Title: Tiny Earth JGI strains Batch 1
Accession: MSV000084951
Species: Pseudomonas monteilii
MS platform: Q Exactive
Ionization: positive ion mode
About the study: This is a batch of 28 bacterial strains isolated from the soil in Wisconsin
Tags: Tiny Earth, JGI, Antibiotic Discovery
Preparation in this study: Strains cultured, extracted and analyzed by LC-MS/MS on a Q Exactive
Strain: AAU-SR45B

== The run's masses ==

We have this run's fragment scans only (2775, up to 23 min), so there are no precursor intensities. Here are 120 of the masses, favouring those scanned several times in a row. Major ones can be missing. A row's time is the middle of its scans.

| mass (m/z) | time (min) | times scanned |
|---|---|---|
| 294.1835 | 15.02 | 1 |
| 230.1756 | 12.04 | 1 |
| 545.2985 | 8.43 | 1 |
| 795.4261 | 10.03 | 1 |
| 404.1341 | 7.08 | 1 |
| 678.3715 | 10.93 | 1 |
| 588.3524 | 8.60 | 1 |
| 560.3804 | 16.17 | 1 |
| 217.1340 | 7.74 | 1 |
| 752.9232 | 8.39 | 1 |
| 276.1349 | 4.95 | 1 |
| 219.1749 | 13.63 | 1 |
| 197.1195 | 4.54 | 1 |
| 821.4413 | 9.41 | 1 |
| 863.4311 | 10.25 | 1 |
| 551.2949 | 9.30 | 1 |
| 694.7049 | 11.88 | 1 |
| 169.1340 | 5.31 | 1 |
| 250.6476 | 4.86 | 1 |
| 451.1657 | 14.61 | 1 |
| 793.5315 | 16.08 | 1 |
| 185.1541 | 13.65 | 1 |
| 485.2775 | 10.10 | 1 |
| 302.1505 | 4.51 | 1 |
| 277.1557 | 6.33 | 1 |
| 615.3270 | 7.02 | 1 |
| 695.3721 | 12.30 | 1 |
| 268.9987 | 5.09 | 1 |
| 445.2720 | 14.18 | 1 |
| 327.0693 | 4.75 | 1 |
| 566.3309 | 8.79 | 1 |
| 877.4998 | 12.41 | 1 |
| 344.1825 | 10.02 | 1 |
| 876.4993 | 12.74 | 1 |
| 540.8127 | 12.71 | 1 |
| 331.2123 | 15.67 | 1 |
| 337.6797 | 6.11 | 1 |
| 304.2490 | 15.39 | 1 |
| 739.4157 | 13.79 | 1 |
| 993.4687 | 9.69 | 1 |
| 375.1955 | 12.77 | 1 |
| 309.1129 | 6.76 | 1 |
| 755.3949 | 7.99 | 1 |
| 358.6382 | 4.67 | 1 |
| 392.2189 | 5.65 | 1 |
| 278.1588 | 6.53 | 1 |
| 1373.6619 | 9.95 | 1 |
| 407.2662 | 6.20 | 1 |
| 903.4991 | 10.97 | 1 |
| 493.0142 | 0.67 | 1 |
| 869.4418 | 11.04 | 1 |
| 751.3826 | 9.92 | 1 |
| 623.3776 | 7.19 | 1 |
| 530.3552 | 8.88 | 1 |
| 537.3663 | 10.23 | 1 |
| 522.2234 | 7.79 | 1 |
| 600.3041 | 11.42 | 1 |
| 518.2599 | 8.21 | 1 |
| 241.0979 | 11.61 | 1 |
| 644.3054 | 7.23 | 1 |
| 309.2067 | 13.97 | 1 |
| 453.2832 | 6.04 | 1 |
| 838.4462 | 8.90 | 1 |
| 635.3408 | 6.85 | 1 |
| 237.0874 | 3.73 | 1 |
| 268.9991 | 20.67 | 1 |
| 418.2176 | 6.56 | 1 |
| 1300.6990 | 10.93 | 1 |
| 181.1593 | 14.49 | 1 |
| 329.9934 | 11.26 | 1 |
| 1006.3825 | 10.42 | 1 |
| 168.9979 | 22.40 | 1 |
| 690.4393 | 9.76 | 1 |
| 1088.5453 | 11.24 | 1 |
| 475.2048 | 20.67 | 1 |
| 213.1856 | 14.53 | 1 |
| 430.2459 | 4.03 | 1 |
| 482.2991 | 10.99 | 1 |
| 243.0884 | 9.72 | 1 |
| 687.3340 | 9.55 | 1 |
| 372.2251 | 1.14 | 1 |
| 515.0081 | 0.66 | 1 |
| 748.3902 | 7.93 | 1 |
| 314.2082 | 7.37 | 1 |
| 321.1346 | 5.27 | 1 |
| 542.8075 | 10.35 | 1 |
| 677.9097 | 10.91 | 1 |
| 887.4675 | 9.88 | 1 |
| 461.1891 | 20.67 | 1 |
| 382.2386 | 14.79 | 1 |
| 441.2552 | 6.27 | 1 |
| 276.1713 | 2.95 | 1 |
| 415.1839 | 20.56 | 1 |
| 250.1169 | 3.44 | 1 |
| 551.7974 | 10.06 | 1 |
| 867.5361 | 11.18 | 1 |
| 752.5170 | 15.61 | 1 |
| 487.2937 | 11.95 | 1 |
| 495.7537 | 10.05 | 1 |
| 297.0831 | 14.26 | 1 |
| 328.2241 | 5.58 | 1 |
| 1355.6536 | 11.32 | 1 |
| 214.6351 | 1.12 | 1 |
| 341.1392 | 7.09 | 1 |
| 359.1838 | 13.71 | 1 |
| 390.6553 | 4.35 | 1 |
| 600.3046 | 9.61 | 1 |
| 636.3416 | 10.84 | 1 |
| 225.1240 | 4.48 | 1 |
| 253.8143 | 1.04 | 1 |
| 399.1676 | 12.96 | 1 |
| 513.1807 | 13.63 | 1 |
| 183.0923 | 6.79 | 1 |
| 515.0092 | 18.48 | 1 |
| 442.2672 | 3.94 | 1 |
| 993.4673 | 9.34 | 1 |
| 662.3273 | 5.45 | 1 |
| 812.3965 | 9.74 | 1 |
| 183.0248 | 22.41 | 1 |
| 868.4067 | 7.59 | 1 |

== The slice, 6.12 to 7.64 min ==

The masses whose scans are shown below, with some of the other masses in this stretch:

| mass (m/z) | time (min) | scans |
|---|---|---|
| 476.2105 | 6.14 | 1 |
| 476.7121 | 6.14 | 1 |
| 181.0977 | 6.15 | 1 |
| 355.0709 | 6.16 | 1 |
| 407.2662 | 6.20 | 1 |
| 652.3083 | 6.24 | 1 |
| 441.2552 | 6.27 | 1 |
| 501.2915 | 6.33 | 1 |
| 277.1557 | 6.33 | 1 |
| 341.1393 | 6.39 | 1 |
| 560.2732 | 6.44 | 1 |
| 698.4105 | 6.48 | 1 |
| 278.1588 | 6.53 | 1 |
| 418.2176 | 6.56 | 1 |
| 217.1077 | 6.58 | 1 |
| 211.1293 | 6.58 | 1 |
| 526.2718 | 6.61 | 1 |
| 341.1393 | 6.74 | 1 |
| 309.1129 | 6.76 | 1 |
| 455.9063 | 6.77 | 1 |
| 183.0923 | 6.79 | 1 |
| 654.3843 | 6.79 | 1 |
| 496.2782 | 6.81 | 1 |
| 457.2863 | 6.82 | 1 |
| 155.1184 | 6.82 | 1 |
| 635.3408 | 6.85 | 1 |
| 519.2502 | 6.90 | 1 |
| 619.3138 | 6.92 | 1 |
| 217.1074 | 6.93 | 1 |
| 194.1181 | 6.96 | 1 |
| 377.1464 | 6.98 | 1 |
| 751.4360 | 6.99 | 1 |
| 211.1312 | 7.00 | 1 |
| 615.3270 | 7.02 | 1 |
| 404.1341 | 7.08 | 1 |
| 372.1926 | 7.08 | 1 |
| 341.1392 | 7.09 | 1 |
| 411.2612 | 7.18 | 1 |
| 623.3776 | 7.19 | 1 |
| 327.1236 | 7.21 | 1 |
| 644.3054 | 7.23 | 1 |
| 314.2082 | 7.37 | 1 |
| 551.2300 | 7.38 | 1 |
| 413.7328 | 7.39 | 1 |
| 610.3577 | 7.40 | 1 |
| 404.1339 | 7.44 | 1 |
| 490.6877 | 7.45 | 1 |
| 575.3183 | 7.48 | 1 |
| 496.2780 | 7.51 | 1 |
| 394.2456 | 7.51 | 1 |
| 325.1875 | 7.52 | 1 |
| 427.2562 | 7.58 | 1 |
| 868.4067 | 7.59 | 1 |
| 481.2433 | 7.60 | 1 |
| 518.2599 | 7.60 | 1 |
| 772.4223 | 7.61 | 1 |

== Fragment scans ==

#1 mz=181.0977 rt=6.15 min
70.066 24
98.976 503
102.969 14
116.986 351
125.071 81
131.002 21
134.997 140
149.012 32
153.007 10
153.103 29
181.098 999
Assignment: Ion formula probably C9H13N2O2+. May be an in-source fragment.

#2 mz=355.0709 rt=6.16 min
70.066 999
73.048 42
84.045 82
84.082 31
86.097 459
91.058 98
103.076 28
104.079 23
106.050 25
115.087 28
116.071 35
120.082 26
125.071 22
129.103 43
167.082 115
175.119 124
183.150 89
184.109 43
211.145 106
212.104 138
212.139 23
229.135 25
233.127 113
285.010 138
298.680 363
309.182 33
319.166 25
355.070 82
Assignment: Likely siloxane background ion. This scan alone may not settle the call.

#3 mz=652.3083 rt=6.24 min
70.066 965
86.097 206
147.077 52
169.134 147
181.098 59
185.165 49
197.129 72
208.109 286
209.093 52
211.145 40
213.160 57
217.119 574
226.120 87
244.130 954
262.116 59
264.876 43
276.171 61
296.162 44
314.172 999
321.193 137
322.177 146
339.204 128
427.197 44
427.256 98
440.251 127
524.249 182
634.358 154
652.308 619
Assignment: C30H43N7NaO8+; most likely C30H43N7O8 as [M+Na]+. No structure assigned. Class: Polypeptides. This ion alone may not settle the call.
Peak assignments:
  m/z 70.066 C4H8N+
  m/z 86.097 C5H12N+
  m/z 147.077 C5H11N2O3+
  m/z 169.134 C9H17N2O+
  m/z 181.098 C9H13N2O2+
  m/z 185.165 C10H21N2O+
  m/z 197.129 C10H17N2O2+
  m/z 208.109 C10H14N3O2+
  m/z 209.093 C10H13N2O3+
  m/z 213.160 C11H21N2O2+
  m/z 226.120 C10H16N3O3+
  m/z 276.171 C15H22N3O2+
  m/z 296.162 C14H22N3O4+
  m/z 322.177 C16H24N3O4+
  m/z 427.197 C20H28N4NaO5+
  m/z 427.256 C20H35N4O6+
  m/z 652.308 C30H43N7NaO8+ (precursor)

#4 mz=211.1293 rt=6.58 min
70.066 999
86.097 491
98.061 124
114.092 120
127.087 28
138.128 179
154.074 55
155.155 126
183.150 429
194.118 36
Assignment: Formula: undetermined. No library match.

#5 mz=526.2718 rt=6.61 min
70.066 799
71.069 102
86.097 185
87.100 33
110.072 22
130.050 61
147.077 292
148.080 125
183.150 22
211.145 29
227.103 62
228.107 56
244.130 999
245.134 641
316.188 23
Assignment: Ion formula probably C23H37N6O8+. What was isolated is the M+1 isotope of that ion.

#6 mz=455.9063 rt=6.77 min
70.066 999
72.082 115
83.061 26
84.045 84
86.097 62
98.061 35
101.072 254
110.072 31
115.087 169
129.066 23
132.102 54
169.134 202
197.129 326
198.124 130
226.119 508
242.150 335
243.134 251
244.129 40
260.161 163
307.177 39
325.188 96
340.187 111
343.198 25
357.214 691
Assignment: Low-mass fragments fit 169.134 C9H17N2O+, 132.102 C6H14NO2+, 115.087 C5H11N2O+, 101.072 C4H9N2O+, 86.097 C5H12N+, 84.045 C4H6NO+. Formula: undetermined. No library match.

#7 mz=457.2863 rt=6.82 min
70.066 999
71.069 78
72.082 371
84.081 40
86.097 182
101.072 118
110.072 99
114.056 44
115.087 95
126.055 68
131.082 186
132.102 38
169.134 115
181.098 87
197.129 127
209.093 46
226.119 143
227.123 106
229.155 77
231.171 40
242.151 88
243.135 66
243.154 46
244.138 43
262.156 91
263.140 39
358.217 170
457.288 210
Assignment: Ion formula probably C21H38N5O6+. What was isolated is the M+1 isotope of that ion.

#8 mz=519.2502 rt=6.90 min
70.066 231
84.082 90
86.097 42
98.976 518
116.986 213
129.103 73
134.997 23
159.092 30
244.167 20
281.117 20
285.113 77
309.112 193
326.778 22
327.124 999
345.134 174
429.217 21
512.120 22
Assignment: Low-mass fragments fit 129.103 C6H13N2O+, 84.082 C5H10N+. Formula: undetermined. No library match.

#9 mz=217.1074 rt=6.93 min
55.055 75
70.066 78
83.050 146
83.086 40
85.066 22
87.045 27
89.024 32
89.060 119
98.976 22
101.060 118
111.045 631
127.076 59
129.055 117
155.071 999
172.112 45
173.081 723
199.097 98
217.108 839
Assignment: [M+H]+ of C10H16O5; best candidate, uncertain: Lactone G (AA-DEG), O=C1CCCCC(=O)OCCOCCO1.
Peak assignments:
  m/z 55.055 C4H7+
  m/z 83.050 C5H7O+
  m/z 89.060 C4H9O2+
  m/z 101.060 C5H9O2+
  m/z 111.045 C6H7O2+
  m/z 127.076 C7H11O2+
  m/z 129.055 C6H9O3+
  m/z 155.071 C8H11O3+
  m/z 173.081 C8H13O4+
  m/z 199.097 C10H15O4+
  m/z 217.108 C10H17O5+ (precursor)
Structure candidates for C10H16O5 [M+H]+, most likely first:
  Lactone G (AA-DEG), O=C1CCCCC(=O)OCCOCCO1 (62%)
  none of these (38%)

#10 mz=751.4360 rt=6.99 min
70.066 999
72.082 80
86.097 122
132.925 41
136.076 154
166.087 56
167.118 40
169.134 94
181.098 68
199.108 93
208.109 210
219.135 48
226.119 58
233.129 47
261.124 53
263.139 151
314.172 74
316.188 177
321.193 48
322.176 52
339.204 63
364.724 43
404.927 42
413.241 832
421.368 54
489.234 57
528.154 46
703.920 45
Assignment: C35H59N8O10+; most likely C35H58N8O10 as [M+H]+. No structure assigned. Class: Polypeptides.
Peak assignments:
  m/z 70.066 C4H8N+
  m/z 72.082 C4H10N+
  m/z 86.097 C5H12N+
  m/z 136.076 C8H10NO+
  m/z 166.087 C9H12NO2+
  m/z 167.118 C9H15N2O+
  m/z 169.134 C9H17N2O+
  m/z 181.098 C9H13N2O2+
  m/z 199.108 C9H15N2O3+
  m/z 208.109 C10H14N3O2+
  m/z 219.135 C9H19N2O4+
  m/z 226.119 C10H16N3O3+
  m/z 233.129 C13H17N2O2+
  m/z 261.124 C14H17N2O3+
  m/z 263.139 C14H19N2O3+
  m/z 314.172 C14H24N3O5+
  m/z 316.188 C14H26N3O5+
  m/z 321.193 C16H25N4O3+
  m/z 322.176 C16H24N3O4+
  m/z 339.204 C16H27N4O4+

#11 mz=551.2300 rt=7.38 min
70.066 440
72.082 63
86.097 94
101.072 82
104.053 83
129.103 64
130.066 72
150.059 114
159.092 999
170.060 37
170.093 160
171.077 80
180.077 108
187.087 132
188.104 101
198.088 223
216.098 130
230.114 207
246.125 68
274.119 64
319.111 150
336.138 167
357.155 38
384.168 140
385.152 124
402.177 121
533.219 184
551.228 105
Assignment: C24H35N6O7S+; most likely C24H34N6O7S as [M+H]+. No structure assigned. Class: Polypeptides.
Peak assignments:
  m/z 70.066 C4H8N+
  m/z 72.082 C4H10N+
  m/z 86.097 C5H12N+
  m/z 101.072 C4H9N2O+
  m/z 104.053 C4H10NS+
  m/z 129.103 C6H13N2O+
  m/z 130.066 C9H8N+
  m/z 150.059 C5H12NO2S+
  m/z 159.092 C10H11N2+
  m/z 170.093 C7H12N3O2+
  m/z 171.077 C7H11N2O3+
  m/z 180.077 C8H10N3O2+
  m/z 187.087 C11H11N2O+
  m/z 188.104 C7H14N3O3+
  m/z 198.088 C8H12N3O3+
  m/z 216.098 C8H14N3O4+
  m/z 230.114 C9H16N3O4+
  m/z 246.125 C13H16N3O2+
  m/z 319.111 C16H19N2O3S+
  m/z 336.138 C16H22N3O3S+
  m/z 384.168 C19H22N5O4+
  m/z 402.177 C23H24N5S+
  m/z 533.219 C24H33N6O6S+
  m/z 551.228 C24H35N6O7S+ (precursor)
Structure candidates for C24H34N6O7S [M+H]+, most likely first:
  CSCCC(NC(=O)C(Cc1c[nH]c2ccccc12)NC(=O)C(CO)NC(=O)C(N)CCC(N)=O)C(=O)O (in silico) (22%)
  none of these (78%)

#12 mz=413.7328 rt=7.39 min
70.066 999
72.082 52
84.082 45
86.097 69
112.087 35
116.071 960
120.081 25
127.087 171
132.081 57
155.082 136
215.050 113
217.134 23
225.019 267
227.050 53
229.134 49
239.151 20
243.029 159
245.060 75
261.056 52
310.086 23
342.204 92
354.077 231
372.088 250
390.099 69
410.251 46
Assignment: Low-mass fragments fit 155.082 C7H11N2O2+, 132.081 C9H10N+, 127.087 C6H11N2O+, 116.071 C5H10NO2+, 86.097 C5H12N+. Formula: undetermined. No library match.

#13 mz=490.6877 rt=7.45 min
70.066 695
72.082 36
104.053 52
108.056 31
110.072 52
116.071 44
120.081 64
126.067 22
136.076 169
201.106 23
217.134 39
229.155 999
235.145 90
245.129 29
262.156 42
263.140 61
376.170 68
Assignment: Low-mass fragments fit 136.076 C8H10NO+, 120.081 C8H10N+, 110.072 C5H8N3+. Often a marker: 136.076 (tyrosine immonium); isomers are possible. Formula: undetermined. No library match.

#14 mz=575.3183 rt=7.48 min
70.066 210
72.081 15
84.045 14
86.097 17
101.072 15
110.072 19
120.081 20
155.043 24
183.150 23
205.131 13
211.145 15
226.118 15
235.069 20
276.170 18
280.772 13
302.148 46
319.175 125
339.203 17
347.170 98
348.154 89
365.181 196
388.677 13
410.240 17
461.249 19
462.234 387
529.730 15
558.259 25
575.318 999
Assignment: C26H44N6NaO7+; most likely C26H44N6O7 as [M+Na]+. No structure assigned.
Peak assignments:
  m/z 70.066 C4H8N+
  m/z 86.097 C5H12N+
  m/z 110.072 C5H8N3+
  m/z 120.081 C8H10N+
  m/z 155.043 C4H8N2NaO3+
  m/z 183.150 C10H19N2O+
  m/z 235.069 C9H12N2NaO4+
  m/z 276.170 C13H23N3NaO2+
  m/z 319.175 C14H24N4NaO3+
  m/z 339.203 C16H27N4O4+
  m/z 347.170 C15H24N4NaO4+
  m/z 348.154 C15H23N3NaO5+
  m/z 365.181 C15H26N4NaO5+
  m/z 461.249 C20H34N6NaO5+
  m/z 462.234 C20H33N5NaO6+
  m/z 575.318 C26H44N6NaO7+ (precursor)

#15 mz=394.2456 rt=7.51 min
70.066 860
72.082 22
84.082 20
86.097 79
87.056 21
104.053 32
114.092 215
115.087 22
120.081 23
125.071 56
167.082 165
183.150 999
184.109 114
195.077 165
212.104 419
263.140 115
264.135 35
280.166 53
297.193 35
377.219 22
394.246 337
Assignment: C19H32N5O4+; most likely C19H31N5O4 as [M+H]+. No structure assigned.
Peak assignments:
  m/z 70.066 C4H8N+
  m/z 86.097 C5H12N+
  m/z 114.092 C6H12NO+
  m/z 125.071 C6H9N2O+
  m/z 167.082 C8H11N2O2+
  m/z 183.150 C10H19N2O+
  m/z 184.109 C8H14N3O2+
  m/z 195.077 C9H11N2O3+
  m/z 212.104 C9H14N3O3+
  m/z 263.140 C14H19N2O3+
  m/z 280.166 C14H22N3O3+
  m/z 394.246 C19H32N5O4+ (precursor)

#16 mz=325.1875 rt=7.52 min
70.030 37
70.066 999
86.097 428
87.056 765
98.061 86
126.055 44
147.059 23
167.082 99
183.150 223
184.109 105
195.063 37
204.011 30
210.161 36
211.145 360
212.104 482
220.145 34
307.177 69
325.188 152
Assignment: C15H25N4O4+; most likely C15H24N4O4 as [M+H]+. No structure assigned. Class: Carboxylic acids and derivatives.
Peak assignments:
  m/z 70.066 C4H8N+
  m/z 86.097 C5H12N+
  m/z 87.056 C3H7N2O+
  m/z 98.061 C5H8NO+
  m/z 126.055 C6H8NO2+
  m/z 167.082 C8H11N2O2+
  m/z 183.150 C10H19N2O+
  m/z 184.109 C8H14N3O2+
  m/z 211.145 C11H19N2O2+
  m/z 212.104 C9H14N3O3+
  m/z 307.177 C15H23N4O3+
  m/z 325.188 C15H25N4O4+ (precursor)

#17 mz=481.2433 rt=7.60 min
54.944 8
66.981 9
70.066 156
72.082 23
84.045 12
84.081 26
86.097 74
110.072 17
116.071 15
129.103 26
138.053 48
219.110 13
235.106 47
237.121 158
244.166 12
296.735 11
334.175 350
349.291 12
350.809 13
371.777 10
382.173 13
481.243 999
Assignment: C24H34N4NaO5+; most likely C24H34N4O5 as [M+Na]+. No structure assigned. Class: Polypeptides.
Peak assignments:
  m/z 70.066 C4H8N+
  m/z 72.082 C4H10N+
  m/z 84.081 C5H10N+
  m/z 86.097 C5H12N+
  m/z 110.072 C5H8N3+
  m/z 116.071 C5H10NO2+
  m/z 129.103 C6H13N2O+
  m/z 138.053 C5H9NNaO2+
  m/z 235.106 C10H16N2NaO3+
  m/z 237.121 C10H18N2NaO3+
  m/z 334.175 C15H25N3NaO4+
  m/z 481.243 C24H34N4NaO5+ (precursor)
Structure candidates for C24H34N4O5 [M+Na]+, most likely first:
  CC(C)C(N)C(=O)N1CCCC1C(=O)N1CCCC1C(=O)NC(Cc1ccccc1)C(=O)O (in silico) (22%)
  none of these (78%)

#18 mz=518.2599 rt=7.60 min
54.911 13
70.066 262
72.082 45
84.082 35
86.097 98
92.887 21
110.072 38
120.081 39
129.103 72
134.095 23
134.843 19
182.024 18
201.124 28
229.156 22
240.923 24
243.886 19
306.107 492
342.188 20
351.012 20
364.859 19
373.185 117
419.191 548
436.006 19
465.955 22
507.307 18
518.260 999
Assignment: C23H37N5NaO7+; most likely C23H37N5O7 as [M+Na]+. No structure assigned. Class: Polypeptides.
Peak assignments:
  m/z 70.066 C4H8N+
  m/z 72.082 C4H10N+
  m/z 84.082 C5H10N+
  m/z 86.097 C5H12N+
  m/z 110.072 C5H8N3+
  m/z 120.081 C8H10N+
  m/z 129.103 C6H13N2O+
  m/z 134.095 C7H13NNa+
  m/z 201.124 C9H17N2O3+
  m/z 229.156 C11H21N2O3+
  m/z 306.107 C12H17N3NaO5+
  m/z 373.185 C17H26N4NaO4+
  m/z 419.191 C18H28N4NaO6+
  m/z 518.260 C23H37N5NaO7+ (precursor)
Structure candidates for C23H37N5O7 [M+Na]+, most likely first:
  CCC(C)C(NC(=O)C1CCCN1C(=O)CNC(=O)C1CCC(=O)N1)C(=O)NC(C(=O)O)C(C)C (in silico) (15%)
  CC(C)CC(NC(=O)C1CCCN1C(=O)CNC(=O)C1CCC(=O)N1)C(=O)NC(C(=O)O)C(C)C (in silico) (7%)
  none of these (78%)

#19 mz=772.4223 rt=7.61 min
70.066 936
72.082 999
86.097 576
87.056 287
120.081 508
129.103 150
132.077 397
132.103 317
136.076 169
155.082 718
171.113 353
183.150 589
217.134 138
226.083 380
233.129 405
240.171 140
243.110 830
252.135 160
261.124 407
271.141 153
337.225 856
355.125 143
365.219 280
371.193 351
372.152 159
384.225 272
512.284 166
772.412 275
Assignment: Composition C33H58N9O12+; not identified further. This ion alone may not settle the call.
Peak assignments:
  m/z 70.066 C4H8N+
  m/z 72.082 C4H10N+
  m/z 86.097 C5H12N+
  m/z 87.056 C3H7N2O+
  m/z 120.081 C8H10N+
  m/z 129.103 C6H13N2O+
  m/z 132.077 C4H10N3O2+
  m/z 132.103 C6H14NO2+
  m/z 136.076 C8H10NO+
  m/z 155.082 C7H11N2O2+
  m/z 171.113 C8H15N2O2+
  m/z 183.150 C10H19N2O+
  m/z 217.134 C13H17N2O+
  m/z 226.083 C9H12N3O4+
  m/z 233.129 C13H17N2O2+
  m/z 240.171 C12H22N3O2+
  m/z 243.110 C9H15N4O4+
  m/z 252.135 C12H18N3O3+
  m/z 261.124 C14H17N2O3+
  m/z 271.141 C11H19N4O4+
  m/z 337.225 C17H29N4O3+

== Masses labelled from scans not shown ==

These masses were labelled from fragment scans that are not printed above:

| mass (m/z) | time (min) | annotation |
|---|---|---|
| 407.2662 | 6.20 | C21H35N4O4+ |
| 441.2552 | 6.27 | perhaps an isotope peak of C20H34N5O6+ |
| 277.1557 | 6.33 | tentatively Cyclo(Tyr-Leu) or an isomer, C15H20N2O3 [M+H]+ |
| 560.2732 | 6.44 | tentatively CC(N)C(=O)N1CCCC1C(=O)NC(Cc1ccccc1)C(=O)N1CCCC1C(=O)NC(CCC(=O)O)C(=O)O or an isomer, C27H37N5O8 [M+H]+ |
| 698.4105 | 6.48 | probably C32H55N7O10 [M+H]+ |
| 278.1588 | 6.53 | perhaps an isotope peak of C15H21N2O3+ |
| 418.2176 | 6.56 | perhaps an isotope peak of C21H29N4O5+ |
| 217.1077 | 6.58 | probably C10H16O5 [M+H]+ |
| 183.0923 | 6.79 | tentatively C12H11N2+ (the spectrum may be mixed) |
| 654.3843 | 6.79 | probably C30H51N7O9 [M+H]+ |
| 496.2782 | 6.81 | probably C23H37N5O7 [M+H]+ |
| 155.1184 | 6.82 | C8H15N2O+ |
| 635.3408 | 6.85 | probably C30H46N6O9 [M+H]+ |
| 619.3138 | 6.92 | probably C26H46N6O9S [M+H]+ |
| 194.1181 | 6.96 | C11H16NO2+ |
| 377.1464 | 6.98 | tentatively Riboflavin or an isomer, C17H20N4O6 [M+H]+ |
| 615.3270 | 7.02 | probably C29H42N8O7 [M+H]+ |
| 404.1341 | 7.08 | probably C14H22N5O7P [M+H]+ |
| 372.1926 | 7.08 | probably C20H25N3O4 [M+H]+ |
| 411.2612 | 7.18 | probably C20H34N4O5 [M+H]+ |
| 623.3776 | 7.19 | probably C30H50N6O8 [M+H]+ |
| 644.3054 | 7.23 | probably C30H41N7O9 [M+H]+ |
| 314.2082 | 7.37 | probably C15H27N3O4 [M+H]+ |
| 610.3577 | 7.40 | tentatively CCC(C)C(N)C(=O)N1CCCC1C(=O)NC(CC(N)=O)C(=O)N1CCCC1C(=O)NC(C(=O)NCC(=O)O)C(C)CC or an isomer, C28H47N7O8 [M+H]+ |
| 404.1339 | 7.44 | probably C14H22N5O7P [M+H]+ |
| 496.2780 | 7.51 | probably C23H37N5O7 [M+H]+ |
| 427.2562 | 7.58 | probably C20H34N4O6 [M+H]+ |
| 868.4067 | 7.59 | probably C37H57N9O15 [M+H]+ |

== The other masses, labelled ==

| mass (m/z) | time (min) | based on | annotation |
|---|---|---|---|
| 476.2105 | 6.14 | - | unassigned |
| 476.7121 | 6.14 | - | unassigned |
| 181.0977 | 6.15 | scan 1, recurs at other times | tentatively C9H13N2O2+ (perhaps background, or a peak's tail) |
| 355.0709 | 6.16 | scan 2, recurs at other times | probably a siloxane background ion (perhaps background, or a peak's tail) |
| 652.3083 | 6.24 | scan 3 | probably C30H43N7O8 [M+Na]+ |
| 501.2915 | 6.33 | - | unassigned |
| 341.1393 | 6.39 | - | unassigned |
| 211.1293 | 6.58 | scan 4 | unassigned |
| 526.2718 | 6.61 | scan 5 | perhaps an isotope peak of C23H37N6O8+ |
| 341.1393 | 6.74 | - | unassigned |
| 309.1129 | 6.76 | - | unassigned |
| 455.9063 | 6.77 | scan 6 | unassigned |
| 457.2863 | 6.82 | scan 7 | perhaps an isotope peak of C21H38N5O6+ |
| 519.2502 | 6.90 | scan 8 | unassigned |
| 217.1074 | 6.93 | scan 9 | tentatively Lactone G (AA-DEG), C10H16O5 [M+H]+, usually a lab contaminant |
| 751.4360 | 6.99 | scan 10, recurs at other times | probably C35H58N8O10 [M+H]+ (perhaps background, or a peak's tail) |
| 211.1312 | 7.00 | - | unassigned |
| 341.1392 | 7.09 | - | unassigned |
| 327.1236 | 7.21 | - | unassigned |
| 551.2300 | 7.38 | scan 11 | probably C24H34N6O7S [M+H]+ |
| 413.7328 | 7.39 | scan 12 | unassigned |
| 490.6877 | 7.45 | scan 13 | unassigned |
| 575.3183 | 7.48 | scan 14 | probably C26H44N6O7 [M+Na]+ |
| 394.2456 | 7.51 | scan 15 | probably C19H31N5O4 [M+H]+ |
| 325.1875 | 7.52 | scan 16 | probably C15H24N4O4 [M+H]+ |
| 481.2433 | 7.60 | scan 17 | probably C24H34N4O5 [M+Na]+ |
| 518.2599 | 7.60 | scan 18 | probably C23H37N5O7 [M+Na]+ |
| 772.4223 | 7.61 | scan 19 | probably C33H58N9O12+ |